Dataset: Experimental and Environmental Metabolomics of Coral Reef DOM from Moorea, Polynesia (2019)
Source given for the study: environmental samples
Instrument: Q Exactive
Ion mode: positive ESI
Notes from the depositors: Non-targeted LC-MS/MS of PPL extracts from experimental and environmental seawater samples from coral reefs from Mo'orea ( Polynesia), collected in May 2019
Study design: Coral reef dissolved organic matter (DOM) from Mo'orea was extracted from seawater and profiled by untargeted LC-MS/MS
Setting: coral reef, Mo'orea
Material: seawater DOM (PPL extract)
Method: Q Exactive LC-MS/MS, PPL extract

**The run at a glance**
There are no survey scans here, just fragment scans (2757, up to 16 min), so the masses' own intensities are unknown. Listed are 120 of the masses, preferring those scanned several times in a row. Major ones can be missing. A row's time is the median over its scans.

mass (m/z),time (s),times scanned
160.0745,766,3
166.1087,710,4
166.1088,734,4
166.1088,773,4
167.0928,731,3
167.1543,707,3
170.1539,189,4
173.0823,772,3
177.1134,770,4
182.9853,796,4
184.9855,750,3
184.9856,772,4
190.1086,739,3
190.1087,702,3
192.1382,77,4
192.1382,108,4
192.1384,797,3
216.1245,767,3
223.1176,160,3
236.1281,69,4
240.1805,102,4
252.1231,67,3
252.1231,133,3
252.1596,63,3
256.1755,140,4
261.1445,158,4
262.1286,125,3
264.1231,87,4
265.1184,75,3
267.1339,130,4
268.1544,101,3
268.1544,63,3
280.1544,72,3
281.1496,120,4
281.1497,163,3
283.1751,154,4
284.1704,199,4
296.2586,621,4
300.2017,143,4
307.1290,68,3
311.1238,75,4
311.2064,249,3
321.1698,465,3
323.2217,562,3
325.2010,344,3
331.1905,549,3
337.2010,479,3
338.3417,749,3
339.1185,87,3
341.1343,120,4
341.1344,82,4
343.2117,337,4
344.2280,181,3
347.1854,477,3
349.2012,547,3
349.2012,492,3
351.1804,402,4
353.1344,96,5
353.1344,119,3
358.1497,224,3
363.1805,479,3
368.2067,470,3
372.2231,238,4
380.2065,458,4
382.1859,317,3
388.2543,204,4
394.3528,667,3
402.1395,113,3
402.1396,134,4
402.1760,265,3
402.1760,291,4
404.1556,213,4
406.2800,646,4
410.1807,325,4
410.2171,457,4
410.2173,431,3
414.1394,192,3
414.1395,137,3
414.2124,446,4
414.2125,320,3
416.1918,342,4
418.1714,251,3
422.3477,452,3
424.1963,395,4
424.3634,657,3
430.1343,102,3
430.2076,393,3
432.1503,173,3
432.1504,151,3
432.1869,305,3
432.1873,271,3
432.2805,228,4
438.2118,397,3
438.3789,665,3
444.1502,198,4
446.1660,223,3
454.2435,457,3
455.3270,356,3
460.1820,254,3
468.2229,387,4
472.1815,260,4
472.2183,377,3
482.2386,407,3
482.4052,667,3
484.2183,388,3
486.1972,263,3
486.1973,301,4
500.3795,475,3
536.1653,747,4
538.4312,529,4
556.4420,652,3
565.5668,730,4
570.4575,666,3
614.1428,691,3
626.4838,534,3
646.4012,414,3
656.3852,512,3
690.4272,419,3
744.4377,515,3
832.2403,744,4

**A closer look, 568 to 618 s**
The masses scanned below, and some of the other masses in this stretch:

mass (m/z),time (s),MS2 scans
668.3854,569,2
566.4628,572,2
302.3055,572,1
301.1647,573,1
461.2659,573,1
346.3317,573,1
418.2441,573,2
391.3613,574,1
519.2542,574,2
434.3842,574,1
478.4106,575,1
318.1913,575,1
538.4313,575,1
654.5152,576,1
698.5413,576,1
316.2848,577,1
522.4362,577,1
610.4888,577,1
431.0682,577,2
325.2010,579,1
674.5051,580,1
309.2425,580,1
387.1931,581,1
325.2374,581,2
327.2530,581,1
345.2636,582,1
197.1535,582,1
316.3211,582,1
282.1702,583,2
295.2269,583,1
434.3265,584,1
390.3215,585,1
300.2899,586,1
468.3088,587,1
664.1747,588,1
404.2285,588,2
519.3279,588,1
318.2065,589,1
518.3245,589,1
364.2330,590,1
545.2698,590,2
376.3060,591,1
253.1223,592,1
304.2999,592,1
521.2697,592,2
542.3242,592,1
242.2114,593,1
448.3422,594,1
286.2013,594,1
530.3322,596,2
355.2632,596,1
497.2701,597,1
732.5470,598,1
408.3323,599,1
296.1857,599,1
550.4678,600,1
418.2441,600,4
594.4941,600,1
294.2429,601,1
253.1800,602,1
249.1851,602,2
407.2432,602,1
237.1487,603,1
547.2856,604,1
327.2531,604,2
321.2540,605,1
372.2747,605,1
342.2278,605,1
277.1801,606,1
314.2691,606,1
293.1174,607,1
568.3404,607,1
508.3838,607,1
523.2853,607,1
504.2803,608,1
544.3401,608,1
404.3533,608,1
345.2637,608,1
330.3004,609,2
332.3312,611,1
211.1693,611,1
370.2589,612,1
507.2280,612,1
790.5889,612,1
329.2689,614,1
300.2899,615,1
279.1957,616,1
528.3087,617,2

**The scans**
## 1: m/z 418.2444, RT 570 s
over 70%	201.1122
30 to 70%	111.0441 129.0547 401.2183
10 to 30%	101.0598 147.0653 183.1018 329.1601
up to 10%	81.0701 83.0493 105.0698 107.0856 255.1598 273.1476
Ion formula C20H36NO8+; adduct and structure open. Confidence 1.00.
Annotated peaks: 81.0701 = C6H9+; 83.0493 = C5H7O+; 101.0598 = C5H9O2+; 105.0698 = C8H9+; 107.0856 = C8H11+; 111.0441 = C6H7O2+; 129.0547 = C6H9O3+; 147.0653 = C6H11O4+; 183.1018 = C10H15O3+; 201.1122 = C10H17O4+; 255.1598 = C14H23O4+; 329.1601 = C16H25O7+ (C4H11NO lost); 401.2183 = C20H33O8+ (NH3 lost)

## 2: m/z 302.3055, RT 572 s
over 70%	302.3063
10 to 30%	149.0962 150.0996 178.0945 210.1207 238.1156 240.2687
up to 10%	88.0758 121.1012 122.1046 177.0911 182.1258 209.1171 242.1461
Ion formula C18H40NO2+; adduct and structure open.

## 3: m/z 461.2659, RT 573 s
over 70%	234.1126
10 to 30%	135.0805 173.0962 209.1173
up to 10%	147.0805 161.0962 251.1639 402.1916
C25H37N2O6+; most likely C25H33NO6 as [M+NH4]+. No structure assigned. Confidence 0.93. Likely class: Benzene and substituted derivatives.
Annotated peaks: 135.0805 = C9H11O+; 161.0962 = C11H13O+; 173.0962 = C12H13O+; 209.1173 = C12H17O3+; 234.1126 = C13H16NO3+
Candidates for C25H33NO6 [M+NH4]+, with the chance of each: CC(C)OCC(O)COc1ccc(C(C)(C)c2ccc(OCC3CNC(=O)O3)cc2)cc1 (in silico) (0.20); other (0.80)

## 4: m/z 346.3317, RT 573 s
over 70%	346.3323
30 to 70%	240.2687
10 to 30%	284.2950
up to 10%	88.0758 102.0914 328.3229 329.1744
C20H44NO3+; most likely C20H43NO3 as [M+H]+. No structure assigned. Confidence 0.82.
Annotated peaks: 88.0758 = C4H10NO+; 102.0914 = C5H12NO+; 240.2687 = C16H34N+; 284.2950 = C18H38NO+ (C2H6O2 lost); 346.3323 = C20H44NO3+ (precursor)
Candidates for C20H43NO3 [M+H]+, with the chance of each: 2-[2-(2-hydroxyethoxy)ethyl-tetradecylamino]ethanol, CCCCCCCCCCCCCCN(CCO)CCOCCO (0.46); other (0.54)

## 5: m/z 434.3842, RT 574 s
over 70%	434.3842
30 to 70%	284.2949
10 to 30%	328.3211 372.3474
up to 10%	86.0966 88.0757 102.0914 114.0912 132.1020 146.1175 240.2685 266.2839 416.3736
Ion formula C24H52NO5+; adduct and structure open. Confidence 1.00.
Annotated peaks: 88.0757 = C4H10NO+; 102.0914 = C5H12NO+; 132.1020 = C6H14NO2+; 146.1175 = C7H16NO2+; 284.2949 = C18H38NO+; 328.3211 = C20H42NO2+; 372.3474 = C22H46NO3+ (C2H6O2 lost); 416.3736 = C24H50NO4+ (H2O lost); 434.3842 = C24H52NO5+ (precursor)

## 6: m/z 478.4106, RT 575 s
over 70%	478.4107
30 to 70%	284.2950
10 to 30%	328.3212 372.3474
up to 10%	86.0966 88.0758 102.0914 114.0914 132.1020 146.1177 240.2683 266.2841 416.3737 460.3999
C26H56NO6+; most likely C26H55NO6 as [M+H]+. No structure assigned. Confidence 0.82.
Annotated peaks: 88.0758 = C4H10NO+; 102.0914 = C5H12NO+; 132.1020 = C6H14NO2+; 146.1177 = C7H16NO2+; 284.2950 = C18H38NO+; 328.3212 = C20H42NO2+; 372.3474 = C22H46NO3+; 416.3737 = C24H50NO4+ (C2H6O2 lost); 460.3999 = C26H54NO5+ (H2O lost); 478.4107 = C26H56NO6+ (precursor)
Candidates for C26H55NO6 [M+H]+, with the chance of each: CCCCCCCCCCCCCCN(CCOCCO)CCOCCOCCOCCO (in silico) (0.05); CCCCCCCCCCCCCCN(CCOCCOCCO)CCOCCOCCO (in silico) (0.05); other (0.90)

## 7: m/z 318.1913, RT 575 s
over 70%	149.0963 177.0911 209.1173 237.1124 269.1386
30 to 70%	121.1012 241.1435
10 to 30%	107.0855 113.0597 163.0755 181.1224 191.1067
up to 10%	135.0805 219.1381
C15H28NO6+; most likely C15H24O6 as [M+NH4]+. No structure assigned. Confidence 1.00.
Annotated peaks: 107.0855 = C8H11+; 113.0597 = C6H9O2+; 121.1012 = C9H13+; 135.0805 = C9H11O+; 149.0963 = C10H13O+; 163.0755 = C10H11O2+; 181.1224 = C11H17O2+; 191.1067 = C12H15O2+; 209.1173 = C12H17O3+; 219.1381 = C14H19O2+; 237.1124 = C13H17O4+; 241.1435 = C13H21O4+ (C2H7NO2 lost); 269.1386 = C14H21O5+

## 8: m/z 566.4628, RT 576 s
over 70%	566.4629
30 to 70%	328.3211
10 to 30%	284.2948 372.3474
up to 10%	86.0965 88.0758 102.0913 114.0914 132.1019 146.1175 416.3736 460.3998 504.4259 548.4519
Tentative composition C30H64NO8+. Confidence 0.61.
Annotated peaks: 86.0965 = C5H12N+; 88.0758 = C4H10NO+; 102.0913 = C5H12NO+; 114.0914 = C6H12NO+; 132.1019 = C6H14NO2+; 146.1175 = C7H16NO2+; 284.2948 = C18H38NO+; 328.3211 = C20H42NO2+; 372.3474 = C22H46NO3+; 416.3736 = C24H50NO4+; 460.3998 = C26H54NO5+; 504.4259 = C28H58NO6+ (C2H6O2 lost); 548.4519 = C30H62NO7+ (H2O lost); 566.4629 = C30H64NO8+ (precursor)
Candidates for C30H63NO8 [M+H]+, with the chance of each: CCCCCCCCCCCCCCN(CCOCCOCCOCCO)CCOCCOCCOCCO (in silico) (0.22); other (0.78)

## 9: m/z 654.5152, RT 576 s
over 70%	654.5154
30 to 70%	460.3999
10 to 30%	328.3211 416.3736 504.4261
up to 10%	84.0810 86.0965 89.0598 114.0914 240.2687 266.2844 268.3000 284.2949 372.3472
Tentative composition C34H72NO10+. Another ion of the same compound would help confirm this. Confidence 0.69.
Annotated peaks: 84.0810 = C5H10N+; 86.0965 = C5H12N+; 114.0914 = C6H12NO+; 240.2687 = C16H34N+; 266.2844 = C18H36N+; 268.3000 = C18H38N+; 284.2949 = C18H38NO+; 328.3211 = C20H42NO2+; 372.3472 = C22H46NO3+; 416.3736 = C24H50NO4+; 460.3999 = C26H54NO5+; 504.4261 = C28H58NO6+; 654.5154 = C34H72NO10+ (precursor)

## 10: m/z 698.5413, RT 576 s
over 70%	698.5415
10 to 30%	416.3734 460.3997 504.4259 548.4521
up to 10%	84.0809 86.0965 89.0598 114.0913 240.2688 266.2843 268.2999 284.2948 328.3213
By mass alone: 114.0913 C6H12NO+, 89.0598 C4H9O2+, 86.0965 C5H12N+, 84.0809 C5H10N+. Possible markers: 89.0598 (polyethylene glycol unit), 86.0965 (leucine or isoleucine immonium), 84.0809 (lysine or pipecolate immonium). Ranked ion formulas (unconfirmed): C36H76NO11+ 0.34.

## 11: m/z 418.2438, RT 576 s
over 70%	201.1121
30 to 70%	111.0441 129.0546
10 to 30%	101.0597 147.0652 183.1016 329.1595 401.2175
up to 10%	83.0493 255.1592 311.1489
[M+NH4]+ of C20H32O8. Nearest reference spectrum (AA-BD)2 cylic, C1CCC(=O)OCCCCOC(=O)CCCCC(=O)OCCCCOC(=O)C1; the fit is partial, so an isomer is as likely.
Annotated peaks: 83.0493 = C5H7O+; 101.0597 = C5H9O2+; 111.0441 = C6H7O2+; 129.0546 = C6H9O3+; 147.0652 = C6H11O4+; 183.1016 = C10H15O3+; 201.1121 = C10H17O4+; 255.1592 = C14H23O4+; 401.2175 = C20H33O8+ (NH3 lost)

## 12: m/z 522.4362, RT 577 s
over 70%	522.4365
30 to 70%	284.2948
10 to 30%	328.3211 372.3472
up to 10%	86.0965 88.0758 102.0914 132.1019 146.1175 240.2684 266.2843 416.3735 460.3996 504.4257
Tentative composition C28H60NO7+. Confidence 0.54.
Annotated peaks: 86.0965 = C5H12N+; 88.0758 = C4H10NO+; 102.0914 = C5H12NO+; 132.1019 = C6H14NO2+; 146.1175 = C7H16NO2+; 240.2684 = C16H34N+; 266.2843 = C18H36N+; 284.2948 = C18H38NO+; 328.3211 = C20H42NO2+; 372.3472 = C22H46NO3+; 416.3735 = C24H50NO4+; 460.3996 = C26H54NO5+ (C2H6O2 lost); 504.4257 = C28H58NO6+ (H2O lost); 522.4365 = C28H60NO7+ (precursor)
Candidates for C28H59NO7 [M+H]+, with the chance of each: CCCCCCCCCCCCCCN(CCOCCOCCO)CCOCCOCCOCCO (in silico) (0.09); CCCCCCCCCCCCCCN(CCOCCO)CCOCCOCCOCCOCCO (in silico) (0.04); other (0.87)

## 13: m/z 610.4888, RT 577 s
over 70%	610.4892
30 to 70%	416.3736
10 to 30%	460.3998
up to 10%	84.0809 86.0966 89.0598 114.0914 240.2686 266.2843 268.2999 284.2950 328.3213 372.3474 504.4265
Tentative composition C32H68NO9+. Confidence 0.55.
Annotated peaks: 84.0809 = C5H10N+; 86.0966 = C5H12N+; 114.0914 = C6H12NO+; 240.2686 = C16H34N+; 266.2843 = C18H36N+; 268.2999 = C18H38N+; 284.2950 = C18H38NO+; 328.3213 = C20H42NO2+; 372.3474 = C22H46NO3+; 416.3736 = C24H50NO4+; 460.3998 = C26H54NO5+; 504.4265 = C28H58NO6+; 610.4892 = C32H68NO9+ (precursor)
Candidates for C32H67NO9 [M+H]+, with the chance of each: CCCCCCCCCCCCCCN(CCOCCOCCOCCO)CCOCCOCCOCCOCCO (in silico) (0.14); other (0.86)

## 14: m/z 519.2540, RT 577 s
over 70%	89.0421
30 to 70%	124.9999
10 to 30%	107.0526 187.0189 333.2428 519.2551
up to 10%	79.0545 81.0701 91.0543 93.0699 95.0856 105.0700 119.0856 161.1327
Tentative composition C25H44O7PS+. Confidence 0.70.
Annotated peaks: 79.0545 = C6H7+; 81.0701 = C6H9+; 89.0421 = C4H9S+; 91.0543 = C7H7+; 93.0699 = C7H9+; 95.0856 = C7H11+; 105.0700 = C8H9+; 107.0526 = C4H11OS+; 119.0856 = C9H11+; 124.9999 = C2H6O4P+; 161.1327 = C12H17+; 333.2428 = C21H33O3+; 519.2551 = C25H44O7PS+ (precursor)

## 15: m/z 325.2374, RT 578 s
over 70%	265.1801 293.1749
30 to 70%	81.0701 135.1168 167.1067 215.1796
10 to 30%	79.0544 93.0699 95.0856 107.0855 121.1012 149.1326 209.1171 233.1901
Ion formula C19H33O4+; adduct and structure open. Confidence 1.00.
Annotated peaks: 79.0544 = C6H7+; 81.0701 = C6H9+; 93.0699 = C7H9+; 95.0856 = C7H11+; 107.0855 = C8H11+; 121.1012 = C9H13+; 135.1168 = C10H15+; 149.1326 = C11H17+; 167.1067 = C10H15O2+; 209.1171 = C12H17O3+; 215.1796 = C16H23+; 233.1901 = C16H25O+ (C3H8O3 lost); 265.1801 = C16H25O3+ (C3H8O lost)

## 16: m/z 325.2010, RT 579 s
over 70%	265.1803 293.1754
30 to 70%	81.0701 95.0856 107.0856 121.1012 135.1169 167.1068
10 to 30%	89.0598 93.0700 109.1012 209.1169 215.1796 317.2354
C18H29O5+; most likely C18H28O5 as [M+H]+. No structure assigned. Confidence 0.85.
Annotated peaks: 81.0701 = C6H9+; 93.0700 = C7H9+; 95.0856 = C7H11+; 107.0856 = C8H11+; 109.1012 = C8H13+; 121.1012 = C9H13+; 135.1169 = C10H15+; 167.1068 = C10H15O2+; 209.1169 = C12H17O3+; 215.1796 = C16H23+; 265.1803 = C16H25O3+ (C2H4O2 lost); 293.1754 = C17H25O4+ (CH4O lost)

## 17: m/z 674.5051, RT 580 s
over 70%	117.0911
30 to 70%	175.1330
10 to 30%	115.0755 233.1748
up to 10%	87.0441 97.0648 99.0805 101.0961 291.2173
[M+NH4]+ of C33H68O12, probably PPG (11), CC(O)COC(C)COC(C)COC(C)COC(C)COC(C)COC(C)COC(C)COC(C)COC(C)COC(C)CO. Confidence 0.71. Likely class: Organooxygen compounds.
Annotated peaks: 99.0805 = C6H11O+; 101.0961 = C6H13O+; 115.0755 = C6H11O2+; 117.0911 = C6H13O2+; 175.1330 = C9H19O3+; 233.1748 = C12H25O4+
Candidates for C33H68O12 [M+NH4]+, with the chance of each: PPG (11), CC(O)COC(C)COC(C)COC(C)COC(C)COC(C)COC(C)COC(C)COC(C)COC(C)COC(C)CO (0.71); other (0.29)

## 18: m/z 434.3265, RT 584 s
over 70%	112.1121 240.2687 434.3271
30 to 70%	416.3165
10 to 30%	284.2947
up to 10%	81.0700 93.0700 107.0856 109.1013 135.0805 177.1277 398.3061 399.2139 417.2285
Ion formula C26H44NO4+; adduct and structure open. A better scan would help confirm this. Confidence 0.97.
Annotated peaks: 81.0700 = C6H9+; 93.0700 = C7H9+; 107.0856 = C8H11+; 109.1013 = C8H13+; 112.1121 = C7H14N+; 135.0805 = C9H11O+; 177.1277 = C12H17O+; 240.2687 = C16H34N+; 284.2947 = C18H38NO+; 398.3061 = C26H40NO2+ (2 H2O lost); 416.3165 = C26H42NO3+ (H2O lost); 434.3271 = C26H44NO4+ (precursor)

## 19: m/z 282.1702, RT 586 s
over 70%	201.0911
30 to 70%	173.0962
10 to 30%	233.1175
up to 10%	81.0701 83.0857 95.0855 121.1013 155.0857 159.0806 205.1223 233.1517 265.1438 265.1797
Ion formula C15H24NO4+; adduct and structure open. Confidence 1.00.
Annotated peaks: 173.0962 = C12H13O+; 201.0911 = C13H13O2+; 205.1223 = C13H17O2+ (C2H7NO2 lost); 233.1175 = C14H17O3+; 265.1438 = C15H21O4+ (NH3 lost)

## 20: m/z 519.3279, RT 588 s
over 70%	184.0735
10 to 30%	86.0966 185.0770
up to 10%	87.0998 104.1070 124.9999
Probably LPC 18:3, C26H48NO7P, as [M+H]+. What was isolated is the M+1 isotope of that ion. Confidence 0.79.

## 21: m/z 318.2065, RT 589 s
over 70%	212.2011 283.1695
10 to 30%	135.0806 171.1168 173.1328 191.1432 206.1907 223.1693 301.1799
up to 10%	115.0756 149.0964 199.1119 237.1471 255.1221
Ion formula C19H28NO3+; adduct and structure open. Confidence 1.00.
Annotated peaks: 115.0756 = C6H11O2+; 135.0806 = C9H11O+; 149.0964 = C10H13O+; 171.1168 = C13H15+; 173.1328 = C13H17+; 191.1432 = C13H19O+; 199.1119 = C14H15O+; 206.1907 = C14H24N+; 223.1693 = C14H23O2+ (C5H5NO lost); 283.1695 = C19H23O2+ (H2O + NH3 lost); 301.1799 = C19H25O3+ (NH3 lost)

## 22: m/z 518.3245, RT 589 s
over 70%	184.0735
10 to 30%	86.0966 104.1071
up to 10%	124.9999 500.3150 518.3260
lysophosphatidylcholine; LPC 18:3; C26H48NO7P; [M+H]+.
Annotated peaks: 86.0966 = C5H12N+; 104.1071 = C5H14NO+; 124.9999 = C2H6O4P+; 184.0735 = C5H15NO4P+; 518.3260 = C26H49NO7P+ (precursor)

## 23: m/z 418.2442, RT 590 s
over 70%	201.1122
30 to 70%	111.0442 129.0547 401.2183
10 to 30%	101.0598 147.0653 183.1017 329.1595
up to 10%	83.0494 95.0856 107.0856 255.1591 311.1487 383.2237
Ion formula C20H36NO8+; adduct and structure open. Confidence 1.00.
Annotated peaks: 83.0494 = C5H7O+; 101.0598 = C5H9O2+; 111.0442 = C6H7O2+; 129.0547 = C6H9O3+; 147.0653 = C6H11O4+; 183.1017 = C10H15O3+; 201.1122 = C10H17O4+; 255.1591 = C14H23O4+; 329.1595 = C16H25O7+ (C4H11NO lost); 401.2183 = C20H33O8+ (NH3 lost)

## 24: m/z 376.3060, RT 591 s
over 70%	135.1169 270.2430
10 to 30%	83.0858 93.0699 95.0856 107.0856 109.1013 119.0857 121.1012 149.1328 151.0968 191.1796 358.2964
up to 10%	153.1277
Ion formula C20H42NO5+; adduct and structure open. Confidence 0.93.
Annotated peaks: 83.0858 = C6H11+; 93.0699 = C7H9+; 95.0856 = C7H11+; 107.0856 = C8H11+; 109.1013 = C8H13+; 119.0857 = C9H11+; 121.1012 = C9H13+; 135.1169 = C10H15+; 149.1328 = C11H17+; 151.0968 = C6H15O4+; 153.1277 = C10H17O+; 191.1796 = C14H23+; 270.2430 = C16H32NO2+; 358.2964 = C20H40NO4+ (H2O lost)

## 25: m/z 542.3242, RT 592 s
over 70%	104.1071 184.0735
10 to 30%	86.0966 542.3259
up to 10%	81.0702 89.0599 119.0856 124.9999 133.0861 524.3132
Fragments are those of a lysophosphatidylcholine. Mass fits LPC 20:5, C28H48NO7P, as [M+H]+.
Annotated peaks: 86.0966 = C5H12N+; 104.1071 = C5H14NO+; 124.9999 = C2H6O4P+; 184.0735 = C5H15NO4P+; 524.3132 = C28H47NO6P+ (H2O lost); 542.3259 = C28H49NO7P+ (precursor)

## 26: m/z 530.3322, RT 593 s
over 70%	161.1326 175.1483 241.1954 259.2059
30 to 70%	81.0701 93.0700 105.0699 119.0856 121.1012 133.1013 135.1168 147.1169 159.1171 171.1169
C27H48NO9+; most likely C27H44O9 as [M+NH4]+. No structure assigned. Confidence 0.97.
Annotated peaks: 81.0701 = C6H9+; 93.0700 = C7H9+; 105.0699 = C8H9+; 119.0856 = C9H11+; 121.1012 = C9H13+; 133.1013 = C10H13+; 135.1168 = C10H15+; 147.1169 = C11H15+; 159.1171 = C12H15+; 161.1326 = C12H17+; 171.1169 = C13H15+; 175.1483 = C13H19+; 241.1954 = C18H25+; 259.2059 = C18H27O+

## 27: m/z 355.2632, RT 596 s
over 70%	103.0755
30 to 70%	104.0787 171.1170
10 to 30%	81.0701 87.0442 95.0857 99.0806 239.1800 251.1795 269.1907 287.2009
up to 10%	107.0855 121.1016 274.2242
C24H35O2+; most likely C24H34O2 as [M+H]+. No structure assigned. Confidence 0.84.
Annotated peaks: 81.0701 = C6H9+; 87.0442 = C4H7O2+; 95.0857 = C7H11+; 99.0806 = C6H11O+; 103.0755 = C5H11O2+; 107.0855 = C8H11+; 121.1016 = C9H13+; 171.1170 = C13H15+; 239.1800 = C18H23+; 251.1795 = C19H23+; 269.1907 = C19H25O+ (C5H10O lost); 287.2009 = C19H27O2+ (C5H8 lost)

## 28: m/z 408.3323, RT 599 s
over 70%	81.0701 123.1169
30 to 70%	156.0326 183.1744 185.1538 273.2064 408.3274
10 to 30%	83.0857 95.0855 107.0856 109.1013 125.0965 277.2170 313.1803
Tentative composition C21H46NO6+. Another ion of the same compound would help confirm this. Confidence 0.53.
Annotated peaks: 81.0701 = C6H9+; 83.0857 = C6H11+; 95.0855 = C7H11+; 107.0856 = C8H11+; 109.1013 = C8H13+; 123.1169 = C9H15+; 125.0965 = C8H13O+; 183.1744 = C12H23O+; 185.1538 = C11H21O2+; 277.2170 = C18H29O2+

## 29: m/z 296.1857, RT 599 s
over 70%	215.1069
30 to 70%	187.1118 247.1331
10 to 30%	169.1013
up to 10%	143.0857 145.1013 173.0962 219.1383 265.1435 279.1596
Ion formula C16H26NO4+; adduct and structure open. Confidence 1.00.
Annotated peaks: 169.1013 = C13H13+; 187.1118 = C13H15O+; 215.1069 = C14H15O2+; 247.1331 = C15H19O3+; 279.1596 = C16H23O4+ (NH3 lost)

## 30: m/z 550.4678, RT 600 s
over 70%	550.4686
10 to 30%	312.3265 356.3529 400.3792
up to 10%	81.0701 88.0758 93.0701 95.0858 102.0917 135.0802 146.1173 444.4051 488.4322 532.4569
Ion C30H64NO7+; neutral C30H63NO7, RDBE 0; structure open.
Annotated peaks: 81.0701 = C6H9+; 88.0758 = C4H10NO+; 93.0701 = C7H9+; 95.0858 = C7H11+; 102.0917 = C5H12NO+; 135.0802 = C9H11O+; 146.1173 = C7H16NO2+; 312.3265 = C20H42NO+; 356.3529 = C22H46NO2+; 400.3792 = C24H50NO3+; 444.4051 = C26H54NO4+; 488.4322 = C28H58NO5+ (C2H6O2 lost); 532.4569 = C30H62NO6+ (H2O lost); 550.4686 = C30H64NO7+ (precursor)

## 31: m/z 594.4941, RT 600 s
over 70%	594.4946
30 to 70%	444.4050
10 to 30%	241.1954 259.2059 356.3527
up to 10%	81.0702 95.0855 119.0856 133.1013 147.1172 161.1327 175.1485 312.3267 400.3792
Tentative composition C32H68NO8+. Confidence 0.56.
Annotated peaks: 81.0702 = C6H9+; 95.0855 = C7H11+; 119.0856 = C9H11+; 133.1013 = C10H13+; 147.1172 = C11H15+; 161.1327 = C12H17+; 175.1485 = C13H19+; 241.1954 = C18H25+; 259.2059 = C18H27O+; 312.3267 = C20H42NO+; 356.3527 = C22H46NO2+; 400.3792 = C24H50NO3+; 444.4050 = C26H54NO4+; 594.4946 = C32H68NO8+ (precursor)

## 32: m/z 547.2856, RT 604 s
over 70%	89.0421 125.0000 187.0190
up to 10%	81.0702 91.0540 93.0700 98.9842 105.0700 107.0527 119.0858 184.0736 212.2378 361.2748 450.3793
Ranked ion formulas (unconfirmed): C27H48O7PS+ 0.11.

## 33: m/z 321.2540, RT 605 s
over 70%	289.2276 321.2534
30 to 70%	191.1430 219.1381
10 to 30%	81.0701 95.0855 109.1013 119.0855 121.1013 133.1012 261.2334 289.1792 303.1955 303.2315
C19H33N2O2+; most likely C19H32N2O2 as [M+H]+. No structure assigned. Confidence 0.74.
Annotated peaks: 81.0701 = C6H9+; 95.0855 = C7H11+; 109.1013 = C8H13+; 119.0855 = C9H11+; 121.1013 = C9H13+; 133.1012 = C10H13+; 191.1430 = C13H19O+; 219.1381 = C14H19O2+; 261.2334 = C17H29N2+ (C2H4O2 lost); 289.2276 = C18H29N2O+ (CH4O lost); 321.2534 = C19H33N2O2+ (precursor)

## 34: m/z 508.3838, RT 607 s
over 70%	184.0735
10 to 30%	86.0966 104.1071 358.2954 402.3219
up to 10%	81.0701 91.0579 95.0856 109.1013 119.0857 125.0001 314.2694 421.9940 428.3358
By mass alone: 104.1071 C5H14NO+, 86.0966 C5H12N+. Possible markers: 104.1071 (choline).

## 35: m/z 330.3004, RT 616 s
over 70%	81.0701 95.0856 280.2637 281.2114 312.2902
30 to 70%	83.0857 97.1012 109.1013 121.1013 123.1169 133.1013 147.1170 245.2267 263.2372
Ion formula C19H40NO3+; adduct and structure open. Confidence 0.99. Likely class: Fatty Acyls.
Annotated peaks: 81.0701 = C6H9+; 83.0857 = C6H11+; 95.0856 = C7H11+; 97.1012 = C7H13+; 109.1013 = C8H13+; 121.1013 = C9H13+; 123.1169 = C9H15+; 133.1013 = C10H13+; 147.1170 = C11H15+; 245.2267 = C18H29+; 263.2372 = C18H31O+; 280.2637 = C18H34NO+; 312.2902 = C19H38NO2+ (H2O lost)

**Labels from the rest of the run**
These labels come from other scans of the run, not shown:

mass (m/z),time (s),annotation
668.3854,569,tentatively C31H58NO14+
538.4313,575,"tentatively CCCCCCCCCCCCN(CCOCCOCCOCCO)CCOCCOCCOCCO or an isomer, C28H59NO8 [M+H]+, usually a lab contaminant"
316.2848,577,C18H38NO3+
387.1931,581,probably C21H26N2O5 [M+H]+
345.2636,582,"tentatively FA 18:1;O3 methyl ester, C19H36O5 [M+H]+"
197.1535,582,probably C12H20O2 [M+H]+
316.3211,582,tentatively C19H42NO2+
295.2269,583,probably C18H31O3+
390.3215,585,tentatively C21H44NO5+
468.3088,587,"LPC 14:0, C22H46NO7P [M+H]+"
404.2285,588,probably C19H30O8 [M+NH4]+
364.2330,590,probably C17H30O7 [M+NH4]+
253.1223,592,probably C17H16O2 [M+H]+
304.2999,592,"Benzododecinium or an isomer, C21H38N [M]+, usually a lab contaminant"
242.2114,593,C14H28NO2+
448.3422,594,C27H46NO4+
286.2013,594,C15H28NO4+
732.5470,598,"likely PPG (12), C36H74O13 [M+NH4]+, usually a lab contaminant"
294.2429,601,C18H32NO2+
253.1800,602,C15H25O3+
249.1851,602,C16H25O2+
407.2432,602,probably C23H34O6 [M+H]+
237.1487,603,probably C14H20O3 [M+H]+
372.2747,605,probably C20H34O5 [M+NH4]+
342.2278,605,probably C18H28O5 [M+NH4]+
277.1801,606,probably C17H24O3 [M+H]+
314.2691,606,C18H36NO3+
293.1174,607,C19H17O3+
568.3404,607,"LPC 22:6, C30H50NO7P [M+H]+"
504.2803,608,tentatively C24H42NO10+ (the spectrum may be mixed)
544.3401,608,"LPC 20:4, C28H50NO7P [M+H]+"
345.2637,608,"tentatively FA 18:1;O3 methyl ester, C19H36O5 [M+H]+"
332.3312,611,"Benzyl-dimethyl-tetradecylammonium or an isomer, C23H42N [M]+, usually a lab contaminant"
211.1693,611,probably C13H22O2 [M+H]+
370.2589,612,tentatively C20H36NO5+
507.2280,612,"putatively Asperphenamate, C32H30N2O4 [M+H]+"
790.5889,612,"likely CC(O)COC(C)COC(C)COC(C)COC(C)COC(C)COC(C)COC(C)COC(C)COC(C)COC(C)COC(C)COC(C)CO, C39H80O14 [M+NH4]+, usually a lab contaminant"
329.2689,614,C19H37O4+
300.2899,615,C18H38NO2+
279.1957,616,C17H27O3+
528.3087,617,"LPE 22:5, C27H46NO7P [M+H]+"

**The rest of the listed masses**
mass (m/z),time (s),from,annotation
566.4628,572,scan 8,"tentatively C30H64NO8+, in a PEG-type series, so probably a contaminant"
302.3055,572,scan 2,probably C18H40NO2+
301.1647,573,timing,probably [M+H]+ of the molecule that gives 318.1913 (C15H24O6)
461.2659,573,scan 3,probably C25H33NO6 [M+NH4]+
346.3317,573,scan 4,probably C20H43NO3 [M+H]+
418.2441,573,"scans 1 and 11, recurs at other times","tentatively (AA-BD)2 cylic or an isomer, C20H32O8 [M+NH4]+, usually a lab contaminant (perhaps background, or a peak's tail)"
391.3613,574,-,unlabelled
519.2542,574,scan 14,tentatively C25H44O7PS+
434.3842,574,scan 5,"C24H52NO5+, in a PEG-type series, so probably a contaminant"
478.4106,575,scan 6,"probably C26H55NO6 [M+H]+, in a PEG-type series, so probably a contaminant"
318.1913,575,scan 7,probably C15H24O6 [M+NH4]+
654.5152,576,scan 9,"tentatively C34H72NO10+, in a PEG-type series, so probably a contaminant"
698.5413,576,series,"probably an ethoxylated polymer, one of a series 44.026 Da apart in neutral mass"
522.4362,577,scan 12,"tentatively C28H60NO7+, in a PEG-type series, so probably a contaminant"
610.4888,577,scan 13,"tentatively C32H68NO9+, in a PEG-type series, so probably a contaminant"
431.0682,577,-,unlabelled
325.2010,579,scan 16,probably C18H28O5 [M+H]+
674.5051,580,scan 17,"likely PPG (11), C33H68O12 [M+NH4]+, usually a lab contaminant"
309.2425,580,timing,probably [M+H-2H2O]+ of the molecule that gives 345.2636 (tentatively FA 18:1;O3 methyl ester)
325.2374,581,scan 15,C19H33O4+
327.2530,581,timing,probably [M+H-H2O]+ of the molecule that gives 345.2636 (tentatively FA 18:1;O3 methyl ester)
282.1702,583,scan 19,C15H24NO4+
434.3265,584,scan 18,probably C26H44NO4+
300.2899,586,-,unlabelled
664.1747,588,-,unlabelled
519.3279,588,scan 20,perhaps an isotope peak of C26H49NO7P+
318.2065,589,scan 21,C19H28NO3+
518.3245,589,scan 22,"LPC 18:3, C26H48NO7P [M+H]+"
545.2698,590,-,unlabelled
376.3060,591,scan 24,C20H42NO5+
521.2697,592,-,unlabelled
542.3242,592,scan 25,"LPC 20:5, C28H48NO7P [M+H]+"
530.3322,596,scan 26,probably C27H44O9 [M+NH4]+
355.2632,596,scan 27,probably C24H34O2 [M+H]+
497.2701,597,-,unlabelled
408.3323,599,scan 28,tentatively C21H46NO6+
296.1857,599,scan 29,C16H26NO4+
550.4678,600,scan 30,C30H64NO7+
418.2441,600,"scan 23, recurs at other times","C20H36NO8+ (perhaps background, or a peak's tail)"
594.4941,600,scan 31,tentatively C32H68NO8+
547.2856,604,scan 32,unlabelled
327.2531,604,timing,probably [M+H-H2O]+ of the molecule that gives 345.2637 (tentatively FA 18:1;O3 methyl ester)
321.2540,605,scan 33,probably C19H32N2O2 [M+H]+
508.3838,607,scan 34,unlabelled
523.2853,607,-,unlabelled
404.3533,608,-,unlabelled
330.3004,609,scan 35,C19H40NO3+

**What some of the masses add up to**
- At 575 s, 2 masses probably come from one molecule, C15H24O6: 318.1913 [M+NH4]+ and 301.1647 [M+H]+.
- At 582 s, 3 masses probably come from one molecule, tentatively FA 18:1;O3 methyl ester (C19H36O5): 345.2636 [M+H]+, 327.2530 [M+H-H2O]+ and 309.2425 [M+H-2H2O]+.
- At 608 s, 2 masses probably come from one molecule, tentatively FA 18:1;O3 methyl ester (C19H36O5): 345.2637 [M+H]+ and 327.2531 [M+H-H2O]+.